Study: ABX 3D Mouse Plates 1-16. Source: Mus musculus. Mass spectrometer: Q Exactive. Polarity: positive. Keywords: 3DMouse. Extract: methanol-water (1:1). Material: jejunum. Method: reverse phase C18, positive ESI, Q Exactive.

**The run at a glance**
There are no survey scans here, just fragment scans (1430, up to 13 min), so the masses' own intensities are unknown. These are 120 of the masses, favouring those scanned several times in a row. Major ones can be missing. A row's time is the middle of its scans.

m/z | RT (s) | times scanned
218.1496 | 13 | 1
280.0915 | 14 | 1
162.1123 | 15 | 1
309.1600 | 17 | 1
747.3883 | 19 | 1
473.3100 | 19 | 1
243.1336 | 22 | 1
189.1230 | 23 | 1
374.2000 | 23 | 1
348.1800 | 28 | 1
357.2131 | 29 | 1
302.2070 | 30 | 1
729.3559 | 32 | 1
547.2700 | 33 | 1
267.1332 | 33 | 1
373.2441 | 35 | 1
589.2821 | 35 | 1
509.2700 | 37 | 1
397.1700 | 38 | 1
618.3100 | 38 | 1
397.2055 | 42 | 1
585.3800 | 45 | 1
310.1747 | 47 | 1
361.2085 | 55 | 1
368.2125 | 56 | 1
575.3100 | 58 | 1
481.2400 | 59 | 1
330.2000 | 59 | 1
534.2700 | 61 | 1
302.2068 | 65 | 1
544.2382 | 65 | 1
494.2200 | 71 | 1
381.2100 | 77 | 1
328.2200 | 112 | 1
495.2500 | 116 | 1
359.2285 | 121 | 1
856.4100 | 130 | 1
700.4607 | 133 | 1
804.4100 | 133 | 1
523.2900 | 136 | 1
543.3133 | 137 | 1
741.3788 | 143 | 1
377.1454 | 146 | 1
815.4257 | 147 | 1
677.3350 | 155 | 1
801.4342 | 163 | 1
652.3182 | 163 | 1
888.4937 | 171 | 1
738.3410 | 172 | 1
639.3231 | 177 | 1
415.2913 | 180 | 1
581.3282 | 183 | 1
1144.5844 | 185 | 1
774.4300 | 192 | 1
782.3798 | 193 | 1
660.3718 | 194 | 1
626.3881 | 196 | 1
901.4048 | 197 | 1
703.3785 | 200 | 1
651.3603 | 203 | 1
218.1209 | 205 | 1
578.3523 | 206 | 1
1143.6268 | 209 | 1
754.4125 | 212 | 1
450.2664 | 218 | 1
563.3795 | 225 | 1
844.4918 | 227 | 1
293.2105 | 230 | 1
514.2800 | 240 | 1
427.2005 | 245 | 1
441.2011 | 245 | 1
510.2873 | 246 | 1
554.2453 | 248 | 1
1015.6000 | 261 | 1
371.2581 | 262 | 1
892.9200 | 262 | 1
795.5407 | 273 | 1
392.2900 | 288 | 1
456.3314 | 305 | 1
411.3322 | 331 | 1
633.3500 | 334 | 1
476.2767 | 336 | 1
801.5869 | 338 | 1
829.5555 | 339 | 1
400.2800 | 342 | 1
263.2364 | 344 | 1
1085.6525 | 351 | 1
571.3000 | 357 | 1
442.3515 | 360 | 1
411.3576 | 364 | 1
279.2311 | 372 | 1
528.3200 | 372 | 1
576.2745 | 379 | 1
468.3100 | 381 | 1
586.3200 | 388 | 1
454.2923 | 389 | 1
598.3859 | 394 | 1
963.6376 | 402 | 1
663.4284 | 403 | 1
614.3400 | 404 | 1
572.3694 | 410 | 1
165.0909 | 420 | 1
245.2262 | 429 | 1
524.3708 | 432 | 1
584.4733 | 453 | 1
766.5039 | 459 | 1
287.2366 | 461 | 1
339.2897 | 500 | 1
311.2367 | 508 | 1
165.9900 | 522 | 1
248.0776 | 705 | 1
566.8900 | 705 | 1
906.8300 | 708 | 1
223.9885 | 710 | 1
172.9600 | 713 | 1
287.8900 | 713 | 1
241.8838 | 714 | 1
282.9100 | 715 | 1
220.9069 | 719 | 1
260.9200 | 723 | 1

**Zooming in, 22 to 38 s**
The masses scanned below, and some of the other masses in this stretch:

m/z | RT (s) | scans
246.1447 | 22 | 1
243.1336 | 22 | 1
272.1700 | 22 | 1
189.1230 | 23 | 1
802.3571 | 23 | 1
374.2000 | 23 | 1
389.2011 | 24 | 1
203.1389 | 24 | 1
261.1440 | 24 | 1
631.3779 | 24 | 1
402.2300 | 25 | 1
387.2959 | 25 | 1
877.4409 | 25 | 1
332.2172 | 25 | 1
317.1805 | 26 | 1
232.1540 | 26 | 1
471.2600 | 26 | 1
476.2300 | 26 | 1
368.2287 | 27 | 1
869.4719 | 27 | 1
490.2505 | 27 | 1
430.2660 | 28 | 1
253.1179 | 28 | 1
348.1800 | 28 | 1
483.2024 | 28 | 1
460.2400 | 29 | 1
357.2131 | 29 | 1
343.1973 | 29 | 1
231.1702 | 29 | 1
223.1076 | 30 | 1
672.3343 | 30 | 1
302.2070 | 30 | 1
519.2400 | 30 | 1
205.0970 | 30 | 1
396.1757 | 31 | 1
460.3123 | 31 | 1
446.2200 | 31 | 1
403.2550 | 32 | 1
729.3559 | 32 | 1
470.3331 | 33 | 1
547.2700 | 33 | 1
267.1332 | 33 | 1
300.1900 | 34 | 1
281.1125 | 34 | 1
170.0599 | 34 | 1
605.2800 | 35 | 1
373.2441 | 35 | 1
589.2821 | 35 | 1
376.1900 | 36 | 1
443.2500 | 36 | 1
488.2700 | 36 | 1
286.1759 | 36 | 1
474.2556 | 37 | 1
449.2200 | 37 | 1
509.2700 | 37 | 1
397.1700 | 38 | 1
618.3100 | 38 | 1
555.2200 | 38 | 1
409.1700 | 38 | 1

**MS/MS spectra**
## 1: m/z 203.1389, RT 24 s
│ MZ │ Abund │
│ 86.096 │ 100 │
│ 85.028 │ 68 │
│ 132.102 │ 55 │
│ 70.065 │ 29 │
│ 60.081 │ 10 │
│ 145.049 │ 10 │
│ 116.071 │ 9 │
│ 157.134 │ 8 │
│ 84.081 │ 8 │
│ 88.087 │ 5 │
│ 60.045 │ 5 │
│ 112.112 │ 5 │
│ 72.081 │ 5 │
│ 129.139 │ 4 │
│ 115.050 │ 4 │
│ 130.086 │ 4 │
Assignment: Likely formula C9H18N2O3 ([M+H]+, ion C9H19N2O3+). Likely class: Carboxylic acids and derivatives.
Possible structures for C9H18N2O3 [M+H]+ (probability):
Ala-Ile, CCC(C)C(NC(=O)C(C)N)C(=O)O (0.13)
Ala-Leu, CC(C)CC(NC(=O)C(C)N)C(=O)O (0.04)
something else (0.83)
Annotated peaks:
m/z 157.134 C8H17N2O+
m/z 132.102 C6H14NO2+
m/z 130.086 C6H12NO2+
m/z 129.139 C7H17N2+
m/z 116.071 C5H10NO2+
m/z 115.050 C4H7N2O2+
m/z 112.112 C7H14N+
m/z 86.096 C5H12N+
m/z 85.028 C4H5O2+
m/z 84.081 C5H10N+
m/z 72.081 C4H10N+
m/z 70.065 C4H8N+
m/z 60.081 C3H10N+
m/z 60.045 C2H6NO+

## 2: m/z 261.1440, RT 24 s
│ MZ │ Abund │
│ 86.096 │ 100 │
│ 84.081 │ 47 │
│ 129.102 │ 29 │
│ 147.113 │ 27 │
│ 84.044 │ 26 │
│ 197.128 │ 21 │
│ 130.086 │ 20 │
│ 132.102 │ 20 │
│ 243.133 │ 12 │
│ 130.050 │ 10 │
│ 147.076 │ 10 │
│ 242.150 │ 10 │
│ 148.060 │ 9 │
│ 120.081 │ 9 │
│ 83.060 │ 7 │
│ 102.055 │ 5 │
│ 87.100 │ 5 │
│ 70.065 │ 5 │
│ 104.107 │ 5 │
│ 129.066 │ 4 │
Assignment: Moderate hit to Leu-Glu, CC(C)CC(N)C(=O)NC(CCC(=O)O)C(=O)O; C11H20N2O5 as [M+H]+. The formula is firmer than the structure. Compound class: Carboxylic acids and derivatives.
Annotated peaks:
m/z 243.133 C11H19N2O4+
m/z 148.060 C5H10NO4+
m/z 147.113 C6H15N2O2+
m/z 147.076 C5H11N2O3+
m/z 130.086 C6H12NO2+
m/z 130.050 C5H8NO3+
m/z 102.055 C4H8NO2+
m/z 86.096 C5H12N+
m/z 84.081 C5H10N+
m/z 84.044 C4H6NO+
m/z 70.065 C4H8N+

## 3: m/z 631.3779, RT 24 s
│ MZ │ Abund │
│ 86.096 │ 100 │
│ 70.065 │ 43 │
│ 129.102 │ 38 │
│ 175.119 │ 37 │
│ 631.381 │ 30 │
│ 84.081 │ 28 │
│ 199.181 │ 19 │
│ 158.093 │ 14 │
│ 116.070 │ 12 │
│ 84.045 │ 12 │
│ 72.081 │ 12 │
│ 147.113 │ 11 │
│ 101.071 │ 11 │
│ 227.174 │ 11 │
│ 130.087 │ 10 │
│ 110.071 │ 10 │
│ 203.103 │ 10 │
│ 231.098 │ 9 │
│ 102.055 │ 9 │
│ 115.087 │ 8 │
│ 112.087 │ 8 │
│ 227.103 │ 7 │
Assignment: Ion formula C27H51N8O9+; adduct and structure open. Likely class: Polypeptides.
Annotated peaks:
m/z 631.381 C27H51N8O9+ (precursor)
m/z 231.098 C9H15N2O5+
m/z 227.174 C12H23N2O2+
m/z 227.103 C10H15N2O4+
m/z 203.103 C8H15N2O4+
m/z 199.181 C11H23N2O+
m/z 175.119 C6H15N4O2+
m/z 158.093 C6H12N3O2+
m/z 147.113 C6H15N2O2+
m/z 130.087 C6H12NO2+
m/z 116.070 C5H10NO2+
m/z 115.087 C5H11N2O+
m/z 112.087 C5H10N3+
m/z 110.071 C5H8N3+
m/z 102.055 C4H8NO2+
m/z 101.071 C4H9N2O+
m/z 86.096 C5H12N+
m/z 84.081 C5H10N+
m/z 84.045 C4H6NO+
m/z 72.081 C4H10N+
m/z 70.065 C4H8N+

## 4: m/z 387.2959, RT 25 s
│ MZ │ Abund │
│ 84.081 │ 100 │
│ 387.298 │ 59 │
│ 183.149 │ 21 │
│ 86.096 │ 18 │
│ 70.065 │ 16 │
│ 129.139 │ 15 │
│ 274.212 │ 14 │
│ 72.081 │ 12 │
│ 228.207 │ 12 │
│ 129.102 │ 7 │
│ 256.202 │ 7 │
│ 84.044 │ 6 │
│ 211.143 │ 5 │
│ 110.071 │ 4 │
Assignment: Likely formula C19H38N4O4 ([M+H]+, ion C19H39N4O4+). Likely class: Carboxylic acids and derivatives.
Annotated peaks:
m/z 387.298 C19H39N4O4+ (precursor)
m/z 274.212 C13H28N3O3+
m/z 256.202 C13H26N3O2+
m/z 228.207 C12H26N3O+
m/z 211.143 C11H19N2O2+
m/z 183.149 C10H19N2O+
m/z 129.139 C7H17N2+
m/z 110.071 C5H8N3+
m/z 86.096 C5H12N+
m/z 84.081 C5H10N+
m/z 84.044 C4H6NO+
m/z 72.081 C4H10N+
m/z 70.065 C4H8N+

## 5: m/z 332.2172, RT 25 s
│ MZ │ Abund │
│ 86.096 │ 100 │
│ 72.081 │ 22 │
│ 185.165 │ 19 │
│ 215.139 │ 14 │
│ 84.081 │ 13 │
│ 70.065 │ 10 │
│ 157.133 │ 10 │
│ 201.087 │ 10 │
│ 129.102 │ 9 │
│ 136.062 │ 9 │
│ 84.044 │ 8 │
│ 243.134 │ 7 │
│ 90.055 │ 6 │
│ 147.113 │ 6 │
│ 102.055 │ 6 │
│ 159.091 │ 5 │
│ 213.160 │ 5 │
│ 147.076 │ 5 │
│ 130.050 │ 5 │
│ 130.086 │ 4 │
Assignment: Likely formula C15H29N3O5 ([M+H]+, ion C15H30N3O5+).
Annotated peaks:
m/z 243.134 C11H19N2O4+
m/z 215.139 C10H19N2O3+
m/z 213.160 C11H21N2O2+
m/z 201.087 C8H13N2O4+
m/z 185.165 C10H21N2O+
m/z 159.091 C10H11N2+
m/z 157.133 C8H17N2O+
m/z 147.113 C6H15N2O2+
m/z 147.076 C5H11N2O3+
m/z 130.086 C6H12NO2+
m/z 130.050 C5H8NO3+
m/z 102.055 C4H8NO2+
m/z 90.055 C3H8NO2+
m/z 86.096 C5H12N+
m/z 84.081 C5H10N+
m/z 84.044 C4H6NO+
m/z 72.081 C4H10N+
m/z 70.065 C4H8N+

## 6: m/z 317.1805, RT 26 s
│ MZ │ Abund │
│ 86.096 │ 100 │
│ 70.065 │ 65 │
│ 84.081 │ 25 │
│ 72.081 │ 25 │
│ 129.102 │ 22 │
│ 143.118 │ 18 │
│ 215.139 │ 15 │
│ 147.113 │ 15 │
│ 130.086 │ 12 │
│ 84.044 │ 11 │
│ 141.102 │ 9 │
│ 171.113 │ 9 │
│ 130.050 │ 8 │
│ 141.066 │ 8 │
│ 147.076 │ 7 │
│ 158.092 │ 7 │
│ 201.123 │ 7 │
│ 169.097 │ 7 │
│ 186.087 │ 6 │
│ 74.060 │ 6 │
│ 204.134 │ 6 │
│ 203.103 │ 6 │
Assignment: Likely formula C13H24N4O5 ([M+H]+, ion C13H25N4O5+).
Annotated peaks:
m/z 215.139 C10H19N2O3+
m/z 204.134 C8H18N3O3+
m/z 203.103 C8H15N2O4+
m/z 201.123 C9H17N2O3+
m/z 186.087 C7H12N3O3+
m/z 171.113 C8H15N2O2+
m/z 169.097 C8H13N2O2+
m/z 158.092 C6H12N3O2+
m/z 147.113 C6H15N2O2+
m/z 147.076 C5H11N2O3+
m/z 143.118 C7H15N2O+
m/z 141.102 C7H13N2O+
m/z 141.066 C6H9N2O2+
m/z 130.086 C6H12NO2+
m/z 130.050 C5H8NO3+
m/z 86.096 C5H12N+
m/z 84.081 C5H10N+
m/z 84.044 C4H6NO+
m/z 74.060 C3H8NO+
m/z 72.081 C4H10N+
m/z 70.065 C4H8N+

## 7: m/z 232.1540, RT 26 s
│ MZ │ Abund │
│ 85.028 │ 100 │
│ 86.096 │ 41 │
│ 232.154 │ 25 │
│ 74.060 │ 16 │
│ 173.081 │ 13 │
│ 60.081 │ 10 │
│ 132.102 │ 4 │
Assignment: [M+H]+ of CAR 4:0, C11H21NO4 (rule-based lipid annotation). The spectrum gives chain length, not branching or attachment site.
Annotated peaks:
m/z 232.154 C11H22NO4+ (precursor)
m/z 173.081 C8H13O4+
m/z 132.102 C6H14NO2+
m/z 86.096 C5H12N+
m/z 85.028 C4H5O2+
m/z 74.060 C3H8NO+
m/z 60.081 C3H10N+

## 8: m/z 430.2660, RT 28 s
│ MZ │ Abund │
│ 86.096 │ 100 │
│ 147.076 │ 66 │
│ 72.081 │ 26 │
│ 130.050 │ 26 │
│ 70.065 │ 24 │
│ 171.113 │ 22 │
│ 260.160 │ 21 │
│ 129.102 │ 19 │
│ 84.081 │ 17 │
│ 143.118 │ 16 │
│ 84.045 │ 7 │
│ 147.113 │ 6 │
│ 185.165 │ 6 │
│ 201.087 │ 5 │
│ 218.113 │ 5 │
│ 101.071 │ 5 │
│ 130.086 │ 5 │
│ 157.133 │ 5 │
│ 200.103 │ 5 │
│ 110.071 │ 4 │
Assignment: Likely formula C19H35N5O6 ([M+H]+, ion C19H36N5O6+).
Annotated peaks:
m/z 260.160 C11H22N3O4+
m/z 218.113 C8H16N3O4+
m/z 201.087 C8H13N2O4+
m/z 200.103 C8H14N3O3+
m/z 185.165 C10H21N2O+
m/z 171.113 C8H15N2O2+
m/z 157.133 C8H17N2O+
m/z 147.113 C6H15N2O2+
m/z 147.076 C5H11N2O3+
m/z 143.118 C7H15N2O+
m/z 130.086 C6H12NO2+
m/z 130.050 C5H8NO3+
m/z 110.071 C5H8N3+
m/z 101.071 C4H9N2O+
m/z 86.096 C5H12N+
m/z 84.081 C5H10N+
m/z 84.045 C4H6NO+
m/z 72.081 C4H10N+
m/z 70.065 C4H8N+

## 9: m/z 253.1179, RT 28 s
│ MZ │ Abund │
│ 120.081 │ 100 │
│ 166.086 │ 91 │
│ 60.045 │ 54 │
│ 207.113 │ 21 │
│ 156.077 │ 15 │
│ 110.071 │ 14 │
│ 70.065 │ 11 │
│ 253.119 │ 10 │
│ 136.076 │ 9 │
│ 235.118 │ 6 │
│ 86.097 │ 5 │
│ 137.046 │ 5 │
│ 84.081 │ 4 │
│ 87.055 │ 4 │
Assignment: [M+H]+ of Ser-phe (C12H16N2O4); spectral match. NC(CO)C(=O)NC(Cc1ccccc1)C(=O)O Regioisomers cannot be ruled out by MS2. Class: Carboxylic acids and derivatives.
Annotated peaks:
m/z 253.119 C12H17N2O4+ (precursor)
m/z 207.113 C11H15N2O2+
m/z 166.086 C9H12NO2+ (piece *NC(Cc1ccccc1)C(=O)O)
m/z 136.076 C8H10NO+
m/z 120.081 C8H10N+ phenylalanine immonium
m/z 87.055 C3H7N2O+
m/z 86.097 C5H12N+
m/z 84.081 C5H10N+
m/z 70.065 C4H8N+
m/z 60.045 C2H6NO+

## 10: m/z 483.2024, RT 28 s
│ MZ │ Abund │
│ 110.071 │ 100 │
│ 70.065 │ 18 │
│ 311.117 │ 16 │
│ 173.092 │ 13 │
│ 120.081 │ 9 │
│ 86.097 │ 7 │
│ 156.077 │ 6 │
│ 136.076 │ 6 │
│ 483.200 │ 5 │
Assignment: Likely formula C20H30N6O6S ([M+H]+, ion C20H31N6O6S+). Likely class: Carboxylic acids and derivatives.
Possible structures for C20H30N6O6S [M+H]+ (probability):
CSCCC(NC(C)=O)C(=O)NC(Cc1cnc[nH]1)C(=O)N1CCCC1C(=O)NCC(=O)O (in silico) (0.23)
something else (0.77)
Annotated peaks:
m/z 483.200 C20H31N6O6S+ (precursor)
m/z 311.117 C13H19N4O3S+
m/z 173.092 C7H13N2O3+
m/z 156.077 C6H10N3O2+
m/z 136.076 C8H10NO+
m/z 120.081 C8H10N+
m/z 110.071 C5H8N3+
m/z 86.097 C5H12N+
m/z 70.065 C4H8N+

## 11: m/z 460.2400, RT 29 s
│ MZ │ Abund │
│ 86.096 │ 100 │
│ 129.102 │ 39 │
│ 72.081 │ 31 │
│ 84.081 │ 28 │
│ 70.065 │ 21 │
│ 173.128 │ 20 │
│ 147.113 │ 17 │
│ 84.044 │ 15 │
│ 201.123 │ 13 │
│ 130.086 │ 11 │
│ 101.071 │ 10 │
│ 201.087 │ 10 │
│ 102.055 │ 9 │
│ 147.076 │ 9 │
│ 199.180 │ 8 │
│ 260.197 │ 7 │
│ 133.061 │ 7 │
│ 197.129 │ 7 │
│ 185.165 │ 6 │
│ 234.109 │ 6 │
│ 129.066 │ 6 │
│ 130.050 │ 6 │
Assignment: Likely formula C19H33N5O8 ([M+H]+, ion C19H34N5O8+).
Annotated peaks:
m/z 260.197 C12H26N3O3+
m/z 234.109 C8H16N3O5+
m/z 201.123 C9H17N2O3+
m/z 201.087 C8H13N2O4+
m/z 199.180 C11H23N2O+
m/z 197.129 C10H17N2O2+
m/z 185.165 C10H21N2O+
m/z 173.128 C8H17N2O2+
m/z 147.113 C6H15N2O2+
m/z 147.076 C5H11N2O3+
m/z 133.061 C4H9N2O3+
m/z 130.086 C6H12NO2+
m/z 130.050 C5H8NO3+
m/z 129.066 C5H9N2O2+
m/z 102.055 C4H8NO2+
m/z 101.071 C4H9N2O+
m/z 86.096 C5H12N+
m/z 84.081 C5H10N+
m/z 84.044 C4H6NO+
m/z 72.081 C4H10N+
m/z 70.065 C4H8N+

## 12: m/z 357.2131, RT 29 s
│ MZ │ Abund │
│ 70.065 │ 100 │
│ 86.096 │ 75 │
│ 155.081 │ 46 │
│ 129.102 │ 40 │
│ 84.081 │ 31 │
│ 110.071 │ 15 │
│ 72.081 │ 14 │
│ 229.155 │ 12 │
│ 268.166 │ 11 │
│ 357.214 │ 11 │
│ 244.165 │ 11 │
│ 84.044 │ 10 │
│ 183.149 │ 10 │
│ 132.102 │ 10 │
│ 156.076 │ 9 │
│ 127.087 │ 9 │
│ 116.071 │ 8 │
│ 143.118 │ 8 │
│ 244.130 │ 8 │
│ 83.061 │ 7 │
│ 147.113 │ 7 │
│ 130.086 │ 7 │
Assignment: Likely formula C16H28N4O5 ([M+H]+, ion C16H29N4O5+).
Annotated peaks:
m/z 357.214 C16H29N4O5+ (precursor)
m/z 268.166 C13H22N3O3+
m/z 244.165 C11H22N3O3+
m/z 244.130 C10H18N3O4+
m/z 229.155 C11H21N2O3+
m/z 183.149 C10H19N2O+
m/z 156.076 C6H10N3O2+
m/z 155.081 C7H11N2O2+
m/z 147.113 C6H15N2O2+
m/z 143.118 C7H15N2O+
m/z 132.102 C6H14NO2+
m/z 130.086 C6H12NO2+
m/z 127.087 C6H11N2O+
m/z 116.071 C5H10NO2+
m/z 110.071 C5H8N3+
m/z 86.096 C5H12N+
m/z 84.081 C5H10N+
m/z 84.044 C4H6NO+
m/z 83.061 C4H7N2+
m/z 72.081 C4H10N+
m/z 70.065 C4H8N+

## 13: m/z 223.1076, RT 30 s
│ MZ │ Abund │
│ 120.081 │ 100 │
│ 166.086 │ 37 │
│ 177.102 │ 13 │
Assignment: C11H14N2O3, seen as [M+H]+. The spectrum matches Glycyl-L-phenylalanine, NCC(=O)NC(Cc1ccccc1)C(=O)O (MSI level 2). Belongs to Organic acids and derivatives / Carboxylic acids and derivatives.
Annotated peaks:
m/z 177.102 C10H13N2O+
m/z 166.086 C9H12NO2+ (piece *NC(Cc1ccccc1)C(=O)O)
m/z 120.081 C8H10N+ phenylalanine immonium

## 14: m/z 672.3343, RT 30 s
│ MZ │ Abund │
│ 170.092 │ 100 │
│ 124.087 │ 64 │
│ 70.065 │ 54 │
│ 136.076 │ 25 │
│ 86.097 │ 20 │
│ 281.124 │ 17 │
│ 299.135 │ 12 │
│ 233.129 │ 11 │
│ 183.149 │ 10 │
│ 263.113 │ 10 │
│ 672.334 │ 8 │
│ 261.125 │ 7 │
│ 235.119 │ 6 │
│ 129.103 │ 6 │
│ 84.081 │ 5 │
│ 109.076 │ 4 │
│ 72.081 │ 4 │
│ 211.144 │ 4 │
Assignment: Ion formula C32H46N7O9+; adduct and structure open.
Annotated peaks:
m/z 672.334 C32H46N7O9+ (precursor)
m/z 299.135 C12H19N4O5+
m/z 281.124 C12H17N4O4+
m/z 235.119 C11H15N4O2+
m/z 233.129 C13H17N2O2+
m/z 211.144 C11H19N2O2+
m/z 183.149 C10H19N2O+
m/z 170.092 C7H12N3O2+
m/z 136.076 C8H10NO+
m/z 124.087 C6H10N3+
m/z 109.076 C6H9N2+
m/z 86.097 C5H12N+
m/z 84.081 C5H10N+
m/z 72.081 C4H10N+
m/z 70.065 C4H8N+

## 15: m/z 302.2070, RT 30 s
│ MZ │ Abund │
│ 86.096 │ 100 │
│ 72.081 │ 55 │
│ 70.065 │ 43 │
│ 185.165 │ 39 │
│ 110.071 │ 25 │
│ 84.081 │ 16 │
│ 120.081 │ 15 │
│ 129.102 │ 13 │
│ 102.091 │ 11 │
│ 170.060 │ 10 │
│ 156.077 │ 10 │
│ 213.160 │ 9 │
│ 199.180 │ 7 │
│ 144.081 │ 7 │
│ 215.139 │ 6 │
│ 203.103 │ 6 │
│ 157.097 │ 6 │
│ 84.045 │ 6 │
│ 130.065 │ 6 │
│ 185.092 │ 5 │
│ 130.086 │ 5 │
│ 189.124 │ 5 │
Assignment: Likely formula C14H27N3O4 ([M+H]+, ion C14H28N3O4+). Likely class: Polypeptides.
Possible structures for C14H27N3O4 [M+H]+ (probability):
Ile-Val-Ala, CCC(C)C(N)C(=O)NC(C(=O)NC(C)C(=O)O)C(C)C (0.07)
Leu-Val-Ala, CC(C)CC(N)C(=O)NC(C(=O)NC(C)C(=O)O)C(C)C (0.06)
something else (0.87)
Annotated peaks:
m/z 215.139 C10H19N2O3+
m/z 213.160 C11H21N2O2+
m/z 203.103 C8H15N2O4+
m/z 199.180 C11H23N2O+
m/z 189.124 C8H17N2O3+
m/z 185.165 C10H21N2O+
m/z 185.092 C8H13N2O3+
m/z 157.097 C7H13N2O2+
m/z 156.077 C6H10N3O2+
m/z 144.081 C10H10N+
m/z 130.086 C6H12NO2+
m/z 130.065 C9H8N+
m/z 120.081 C8H10N+
m/z 110.071 C5H8N3+
m/z 102.091 C5H12NO+
m/z 86.096 C5H12N+
m/z 84.081 C5H10N+
m/z 84.045 C4H6NO+
m/z 72.081 C4H10N+
m/z 70.065 C4H8N+

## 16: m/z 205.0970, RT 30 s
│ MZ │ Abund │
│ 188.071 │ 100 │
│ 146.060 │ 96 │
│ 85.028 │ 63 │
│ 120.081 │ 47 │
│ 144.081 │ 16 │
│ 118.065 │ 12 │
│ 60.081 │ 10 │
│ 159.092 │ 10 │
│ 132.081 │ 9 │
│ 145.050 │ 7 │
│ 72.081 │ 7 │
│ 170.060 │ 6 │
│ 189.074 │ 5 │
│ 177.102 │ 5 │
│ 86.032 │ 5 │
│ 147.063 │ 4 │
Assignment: [M+H]+ of C11H12N2O2. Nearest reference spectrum Tryptophan, NC(Cc1c[nH]c2ccccc12)C(=O)O; the fit is partial, so an isomer is as likely. Alternative with the same formula: O=C(O)CNCc1c[nH]c2ccccc12. Belongs to Organoheterocyclic compounds / Indoles and derivatives.
Annotated peaks:
m/z 188.071 C11H10NO2+
m/z 170.060 C11H8NO+
m/z 159.092 C10H11N2+
m/z 146.060 C9H8NO+
m/z 144.081 C10H10N+
m/z 132.081 C9H10N+
m/z 118.065 C8H8N+

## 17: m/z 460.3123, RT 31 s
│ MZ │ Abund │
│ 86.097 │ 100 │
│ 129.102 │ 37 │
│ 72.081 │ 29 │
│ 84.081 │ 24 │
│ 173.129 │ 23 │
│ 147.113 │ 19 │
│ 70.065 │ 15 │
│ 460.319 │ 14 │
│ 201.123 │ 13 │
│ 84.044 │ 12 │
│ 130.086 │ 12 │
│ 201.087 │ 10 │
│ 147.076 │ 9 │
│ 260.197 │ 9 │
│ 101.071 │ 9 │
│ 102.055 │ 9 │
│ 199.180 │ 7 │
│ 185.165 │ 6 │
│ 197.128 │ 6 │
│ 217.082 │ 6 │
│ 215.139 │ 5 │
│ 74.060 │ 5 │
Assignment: Likely formula C21H41N5O6 ([M+H]+, ion C21H42N5O6+).
Annotated peaks:
m/z 260.197 C12H26N3O3+
m/z 217.082 C8H13N2O5+
m/z 215.139 C10H19N2O3+
m/z 201.123 C9H17N2O3+
m/z 201.087 C8H13N2O4+
m/z 199.180 C11H23N2O+
m/z 197.128 C10H17N2O2+
m/z 185.165 C10H21N2O+
m/z 173.129 C8H17N2O2+
m/z 147.113 C6H15N2O2+
m/z 147.076 C5H11N2O3+
m/z 130.086 C6H12NO2+
m/z 102.055 C4H8NO2+
m/z 101.071 C4H9N2O+
m/z 86.097 C5H12N+
m/z 84.081 C5H10N+
m/z 84.044 C4H6NO+
m/z 74.060 C3H8NO+
m/z 72.081 C4H10N+
m/z 70.065 C4H8N+

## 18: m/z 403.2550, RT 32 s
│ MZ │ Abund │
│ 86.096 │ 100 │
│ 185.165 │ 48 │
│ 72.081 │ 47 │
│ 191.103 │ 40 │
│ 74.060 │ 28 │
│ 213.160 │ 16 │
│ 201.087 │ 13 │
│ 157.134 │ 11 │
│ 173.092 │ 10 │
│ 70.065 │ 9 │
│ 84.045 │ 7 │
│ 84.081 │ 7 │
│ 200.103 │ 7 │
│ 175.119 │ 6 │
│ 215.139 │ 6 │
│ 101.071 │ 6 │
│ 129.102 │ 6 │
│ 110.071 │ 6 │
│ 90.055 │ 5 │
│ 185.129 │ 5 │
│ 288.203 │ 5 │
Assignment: Likely formula C18H34N4O6 ([M+H]+, ion C18H35N4O6+). Likely class: Polypeptides.
Annotated peaks:
m/z 215.139 C10H19N2O3+
m/z 213.160 C11H21N2O2+
m/z 201.087 C8H13N2O4+
m/z 200.103 C8H14N3O3+
m/z 191.103 C7H15N2O4+
m/z 185.165 C10H21N2O+
m/z 175.119 C6H15N4O2+
m/z 173.092 C7H13N2O3+
m/z 157.134 C8H17N2O+
m/z 110.071 C5H8N3+
m/z 101.071 C4H9N2O+
m/z 90.055 C3H8NO2+
m/z 86.096 C5H12N+
m/z 84.081 C5H10N+
m/z 84.045 C4H6NO+
m/z 74.060 C3H8NO+
m/z 72.081 C4H10N+
m/z 70.065 C4H8N+

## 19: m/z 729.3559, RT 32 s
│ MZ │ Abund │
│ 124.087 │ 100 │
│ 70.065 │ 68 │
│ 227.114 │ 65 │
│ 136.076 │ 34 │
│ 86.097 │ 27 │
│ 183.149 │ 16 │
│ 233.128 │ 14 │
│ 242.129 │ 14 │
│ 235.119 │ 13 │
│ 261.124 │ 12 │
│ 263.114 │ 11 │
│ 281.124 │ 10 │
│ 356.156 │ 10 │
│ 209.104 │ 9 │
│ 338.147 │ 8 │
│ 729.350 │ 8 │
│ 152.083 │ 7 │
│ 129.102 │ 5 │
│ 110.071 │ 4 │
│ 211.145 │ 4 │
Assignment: Likely formula C34H48N8O10 ([M+H]+, ion C34H49N8O10+). Likely class: Polypeptides.
Annotated peaks:
m/z 729.350 C34H49N8O10+ (precursor)
m/z 338.147 C14H20N5O5+
m/z 281.124 C12H17N4O4+
m/z 261.124 C14H17N2O3+
m/z 242.129 C14H16N3O+
m/z 235.119 C11H15N4O2+
m/z 233.128 C13H17N2O2+
m/z 227.114 C9H15N4O3+
m/z 209.104 C9H13N4O2+
m/z 183.149 C10H19N2O+
m/z 152.083 C7H10N3O+
m/z 136.076 C8H10NO+
m/z 124.087 C6H10N3+
m/z 110.071 C5H8N3+
m/z 86.097 C5H12N+
m/z 70.065 C4H8N+

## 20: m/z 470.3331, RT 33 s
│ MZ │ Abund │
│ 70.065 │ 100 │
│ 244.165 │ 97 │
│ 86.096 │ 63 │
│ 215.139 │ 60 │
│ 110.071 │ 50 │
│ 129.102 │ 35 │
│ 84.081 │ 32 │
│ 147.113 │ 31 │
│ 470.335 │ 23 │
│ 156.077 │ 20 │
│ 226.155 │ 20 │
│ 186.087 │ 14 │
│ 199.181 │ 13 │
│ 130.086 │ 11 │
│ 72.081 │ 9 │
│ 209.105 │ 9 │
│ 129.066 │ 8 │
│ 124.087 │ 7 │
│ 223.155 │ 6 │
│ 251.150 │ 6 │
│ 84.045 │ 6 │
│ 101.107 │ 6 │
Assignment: Ion formula C23H44N5O5+; adduct and structure open. Likely class: Polypeptides.
Annotated peaks:
m/z 470.335 C23H44N5O5+ (precursor)
m/z 251.150 C12H19N4O2+
m/z 244.165 C11H22N3O3+
m/z 226.155 C11H20N3O2+
m/z 223.155 C11H19N4O+
m/z 215.139 C10H19N2O3+
m/z 199.181 C11H23N2O+
m/z 186.087 C7H12N3O3+
m/z 156.077 C6H10N3O2+
m/z 147.113 C6H15N2O2+
m/z 130.086 C6H12NO2+
m/z 129.066 C5H9N2O2+
m/z 124.087 C6H10N3+
m/z 110.071 C5H8N3+
m/z 101.107 C5H13N2+
m/z 86.096 C5H12N+
m/z 84.081 C5H10N+
m/z 84.045 C4H6NO+
m/z 72.081 C4H10N+
m/z 70.065 C4H8N+

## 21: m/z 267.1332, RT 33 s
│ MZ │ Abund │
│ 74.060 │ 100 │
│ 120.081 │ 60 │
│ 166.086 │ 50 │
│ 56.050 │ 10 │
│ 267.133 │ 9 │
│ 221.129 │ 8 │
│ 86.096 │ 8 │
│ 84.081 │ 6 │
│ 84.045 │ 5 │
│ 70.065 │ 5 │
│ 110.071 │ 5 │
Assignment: Neutral formula C13H18N2O4 ([M+H]+); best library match H-Thr-Phe-OH, SMILES CC(O)C(N)C(=O)NC(Cc1ccccc1)C(=O)O. No standard was run, so an isomer is possible. Class: Carboxylic acids and derivatives.
Annotated peaks:
m/z 267.133 C13H19N2O4+ (precursor)
m/z 221.129 C12H17N2O2+
m/z 166.086 C9H12NO2+ (piece *NC(Cc1ccccc1)C(=O)O)
m/z 120.081 C8H10N+ phenylalanine immonium
m/z 86.096 C5H12N+
m/z 84.081 C5H10N+
m/z 84.045 C4H6NO+
m/z 74.060 C3H8NO+
m/z 70.065 C4H8N+
m/z 56.050 C3H6N+

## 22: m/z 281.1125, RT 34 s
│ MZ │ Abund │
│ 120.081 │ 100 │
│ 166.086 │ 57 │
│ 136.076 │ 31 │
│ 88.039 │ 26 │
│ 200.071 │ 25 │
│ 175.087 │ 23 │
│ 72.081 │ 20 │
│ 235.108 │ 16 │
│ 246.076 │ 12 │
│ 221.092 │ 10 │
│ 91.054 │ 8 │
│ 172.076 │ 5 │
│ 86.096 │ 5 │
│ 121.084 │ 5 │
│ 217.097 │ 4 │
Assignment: [M+H]+, C13H16N2O5, NC(CC(=O)O)C(O)=NC(Cc1ccccc1)C(=O)O, Asp-Phe [level 2]. Class: Carboxylic acids and derivatives.
Annotated peaks:
m/z 246.076 C13H12NO4+
m/z 235.108 C12H15N2O3+
m/z 221.092 C11H13N2O3+ (piece *C(N)C(O)=NC(Cc1ccccc1)C(=O)O)
m/z 217.097 C12H13N2O2+
m/z 200.071 C12H10NO2+
m/z 175.087 C10H11N2O+
m/z 172.076 C11H10NO+
m/z 166.086 C9H12NO2+
m/z 120.081 C8H10N+ phenylalanine immonium
m/z 91.054 C7H7+ benzyl/tropylium
m/z 88.039 C3H6NO2+

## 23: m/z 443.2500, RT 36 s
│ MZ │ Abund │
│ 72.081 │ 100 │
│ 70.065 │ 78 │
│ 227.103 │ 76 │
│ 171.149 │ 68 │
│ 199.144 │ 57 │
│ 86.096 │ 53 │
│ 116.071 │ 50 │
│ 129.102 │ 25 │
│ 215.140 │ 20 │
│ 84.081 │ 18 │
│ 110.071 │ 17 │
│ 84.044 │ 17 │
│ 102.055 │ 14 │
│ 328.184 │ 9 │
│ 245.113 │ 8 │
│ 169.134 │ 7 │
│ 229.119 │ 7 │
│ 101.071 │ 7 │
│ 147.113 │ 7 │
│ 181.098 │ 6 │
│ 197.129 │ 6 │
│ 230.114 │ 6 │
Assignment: Likely formula C20H34N4O7 ([M+H]+, ion C20H35N4O7+). Likely class: Carboxylic acids and derivatives.
Possible structures for C20H34N4O7 [M+H]+ (probability):
CC(C)C(N)C(=O)NC(C(=O)NC(CCC(=O)O)C(=O)N1CCCC1C(=O)O)C(C)C (in silico) (0.18)
something else (0.82)
Annotated peaks:
m/z 245.113 C10H17N2O5+
m/z 230.114 C9H16N3O4+
m/z 229.119 C10H17N2O4+
m/z 227.103 C10H15N2O4+
m/z 215.140 C10H19N2O3+
m/z 199.144 C10H19N2O2+
m/z 197.129 C10H17N2O2+
m/z 181.098 C9H13N2O2+
m/z 171.149 C9H19N2O+
m/z 169.134 C9H17N2O+
m/z 147.113 C6H15N2O2+
m/z 116.071 C5H10NO2+
m/z 110.071 C5H8N3+
m/z 102.055 C4H8NO2+
m/z 101.071 C4H9N2O+
m/z 86.096 C5H12N+
m/z 84.081 C5H10N+
m/z 84.044 C4H6NO+
m/z 72.081 C4H10N+
m/z 70.065 C4H8N+

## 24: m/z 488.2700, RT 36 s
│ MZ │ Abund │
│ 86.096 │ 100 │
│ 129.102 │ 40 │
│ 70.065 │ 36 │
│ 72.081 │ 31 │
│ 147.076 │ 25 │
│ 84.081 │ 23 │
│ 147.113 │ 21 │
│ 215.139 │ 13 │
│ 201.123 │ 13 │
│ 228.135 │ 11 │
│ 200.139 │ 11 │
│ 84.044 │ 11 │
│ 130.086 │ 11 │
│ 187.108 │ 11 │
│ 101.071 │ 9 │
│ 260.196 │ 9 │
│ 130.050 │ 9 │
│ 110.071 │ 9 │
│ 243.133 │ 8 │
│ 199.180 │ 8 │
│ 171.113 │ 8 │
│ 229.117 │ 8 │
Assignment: Ion formula C21H38N5O8+; adduct and structure open.
Annotated peaks:
m/z 260.196 C12H26N3O3+
m/z 243.133 C11H19N2O4+
m/z 229.117 C10H17N2O4+
m/z 228.135 C10H18N3O3+
m/z 215.139 C10H19N2O3+
m/z 201.123 C9H17N2O3+
m/z 200.139 C9H18N3O2+
m/z 199.180 C11H23N2O+
m/z 187.108 C8H15N2O3+
m/z 171.113 C8H15N2O2+
m/z 147.113 C6H15N2O2+
m/z 147.076 C5H11N2O3+
m/z 130.086 C6H12NO2+
m/z 130.050 C5H8NO3+
m/z 110.071 C5H8N3+
m/z 101.071 C4H9N2O+
m/z 86.096 C5H12N+
m/z 84.081 C5H10N+
m/z 84.044 C4H6NO+
m/z 72.081 C4H10N+
m/z 70.065 C4H8N+

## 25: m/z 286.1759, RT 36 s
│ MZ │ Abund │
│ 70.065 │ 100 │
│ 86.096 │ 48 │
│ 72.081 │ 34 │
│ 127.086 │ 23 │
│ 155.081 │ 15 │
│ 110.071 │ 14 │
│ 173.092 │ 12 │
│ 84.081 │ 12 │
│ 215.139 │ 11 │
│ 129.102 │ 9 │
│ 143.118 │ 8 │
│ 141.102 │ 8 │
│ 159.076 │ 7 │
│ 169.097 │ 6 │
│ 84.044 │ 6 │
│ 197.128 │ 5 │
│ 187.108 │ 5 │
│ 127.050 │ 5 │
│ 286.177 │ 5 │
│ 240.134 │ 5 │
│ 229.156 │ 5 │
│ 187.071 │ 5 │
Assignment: Likely formula C13H23N3O4 ([M+H]+, ion C13H24N3O4+). Likely class: Carboxylic acids and derivatives.
Annotated peaks:
m/z 286.177 C13H24N3O4+ (precursor)
m/z 240.134 C11H18N3O3+
m/z 229.156 C11H21N2O3+
m/z 215.139 C10H19N2O3+
m/z 197.128 C10H17N2O2+
m/z 187.108 C8H15N2O3+
m/z 187.071 C7H11N2O4+
m/z 173.092 C7H13N2O3+
m/z 169.097 C8H13N2O2+
m/z 159.076 C6H11N2O3+
m/z 155.081 C7H11N2O2+
m/z 143.118 C7H15N2O+
m/z 141.102 C7H13N2O+
m/z 127.086 C6H11N2O+
m/z 127.050 C5H7N2O2+
m/z 110.071 C5H8N3+
m/z 86.096 C5H12N+
m/z 84.081 C5H10N+
m/z 84.044 C4H6NO+
m/z 72.081 C4H10N+
m/z 70.065 C4H8N+

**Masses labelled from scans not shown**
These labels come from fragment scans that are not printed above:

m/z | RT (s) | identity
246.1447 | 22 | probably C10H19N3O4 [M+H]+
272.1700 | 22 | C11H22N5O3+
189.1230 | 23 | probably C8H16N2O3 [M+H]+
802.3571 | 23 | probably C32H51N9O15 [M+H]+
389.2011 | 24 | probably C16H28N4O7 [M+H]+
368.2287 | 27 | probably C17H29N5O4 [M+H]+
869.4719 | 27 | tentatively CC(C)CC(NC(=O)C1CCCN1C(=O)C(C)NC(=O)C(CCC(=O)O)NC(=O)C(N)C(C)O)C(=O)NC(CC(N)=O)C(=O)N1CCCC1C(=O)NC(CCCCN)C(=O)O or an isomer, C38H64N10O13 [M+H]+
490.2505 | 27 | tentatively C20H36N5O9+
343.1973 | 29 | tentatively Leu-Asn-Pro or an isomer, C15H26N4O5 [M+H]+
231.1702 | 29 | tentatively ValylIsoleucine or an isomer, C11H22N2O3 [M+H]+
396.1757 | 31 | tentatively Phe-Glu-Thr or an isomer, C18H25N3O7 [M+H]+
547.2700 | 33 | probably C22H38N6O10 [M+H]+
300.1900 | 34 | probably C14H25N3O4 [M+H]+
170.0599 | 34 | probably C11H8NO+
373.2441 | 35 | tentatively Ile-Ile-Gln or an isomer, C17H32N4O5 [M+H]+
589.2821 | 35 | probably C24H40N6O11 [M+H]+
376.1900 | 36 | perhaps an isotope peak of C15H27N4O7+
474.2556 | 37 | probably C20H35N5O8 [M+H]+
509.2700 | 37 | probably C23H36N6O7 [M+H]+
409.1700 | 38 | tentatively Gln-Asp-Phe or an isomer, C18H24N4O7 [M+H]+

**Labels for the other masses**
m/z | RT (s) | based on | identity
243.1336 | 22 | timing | probably [M+H-H2O]+ of the molecule that gives 261.1440 (tentatively Leu-Glu or an isomer)
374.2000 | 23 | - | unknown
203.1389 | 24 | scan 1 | probably C9H18N2O3 [M+H]+
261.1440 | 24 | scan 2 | tentatively Leu-Glu or an isomer, C11H20N2O5 [M+H]+
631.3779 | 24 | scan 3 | C27H51N8O9+
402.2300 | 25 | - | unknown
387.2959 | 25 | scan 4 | probably C19H38N4O4 [M+H]+
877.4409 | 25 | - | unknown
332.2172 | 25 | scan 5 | probably C15H29N3O5 [M+H]+
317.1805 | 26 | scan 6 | probably C13H24N4O5 [M+H]+
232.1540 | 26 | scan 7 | CAR 4:0, C11H21NO4 [M+H]+
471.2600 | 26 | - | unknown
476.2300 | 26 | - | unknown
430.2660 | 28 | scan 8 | probably C19H35N5O6 [M+H]+
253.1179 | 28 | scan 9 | putatively Ser-phe, C12H16N2O4 [M+H]+
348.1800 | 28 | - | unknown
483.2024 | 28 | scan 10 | probably C20H30N6O6S [M+H]+
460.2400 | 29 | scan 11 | probably C19H33N5O8 [M+H]+
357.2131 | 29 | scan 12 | probably C16H28N4O5 [M+H]+
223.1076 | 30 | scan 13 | putatively Glycyl-L-phenylalanine, C11H14N2O3 [M+H]+
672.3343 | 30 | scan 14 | C32H46N7O9+
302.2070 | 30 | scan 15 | probably C14H27N3O4 [M+H]+
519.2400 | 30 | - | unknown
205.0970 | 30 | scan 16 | tentatively Tryptophan or an isomer, C11H12N2O2 [M+H]+
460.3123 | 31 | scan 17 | probably C21H41N5O6 [M+H]+
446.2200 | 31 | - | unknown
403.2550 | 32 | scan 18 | probably C18H34N4O6 [M+H]+
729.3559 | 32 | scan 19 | probably C34H48N8O10 [M+H]+
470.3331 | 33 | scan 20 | C23H44N5O5+
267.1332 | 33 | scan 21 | putatively H-Thr-Phe-OH, C13H18N2O4 [M+H]+
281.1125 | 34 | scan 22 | putatively Asp-Phe, C13H16N2O5 [M+H]+
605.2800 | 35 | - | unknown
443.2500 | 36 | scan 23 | probably C20H34N4O7 [M+H]+
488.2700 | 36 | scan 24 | C21H38N5O8+
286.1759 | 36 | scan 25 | probably C13H23N3O4 [M+H]+
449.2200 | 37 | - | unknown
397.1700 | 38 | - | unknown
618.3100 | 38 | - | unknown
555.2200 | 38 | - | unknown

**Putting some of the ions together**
- At 24 s, 2 masses probably come from one molecule, tentatively Leu-Glu or an isomer (C11H20N2O5): 261.1440 [M+H]+ and 243.1336 [M+H-H2O]+.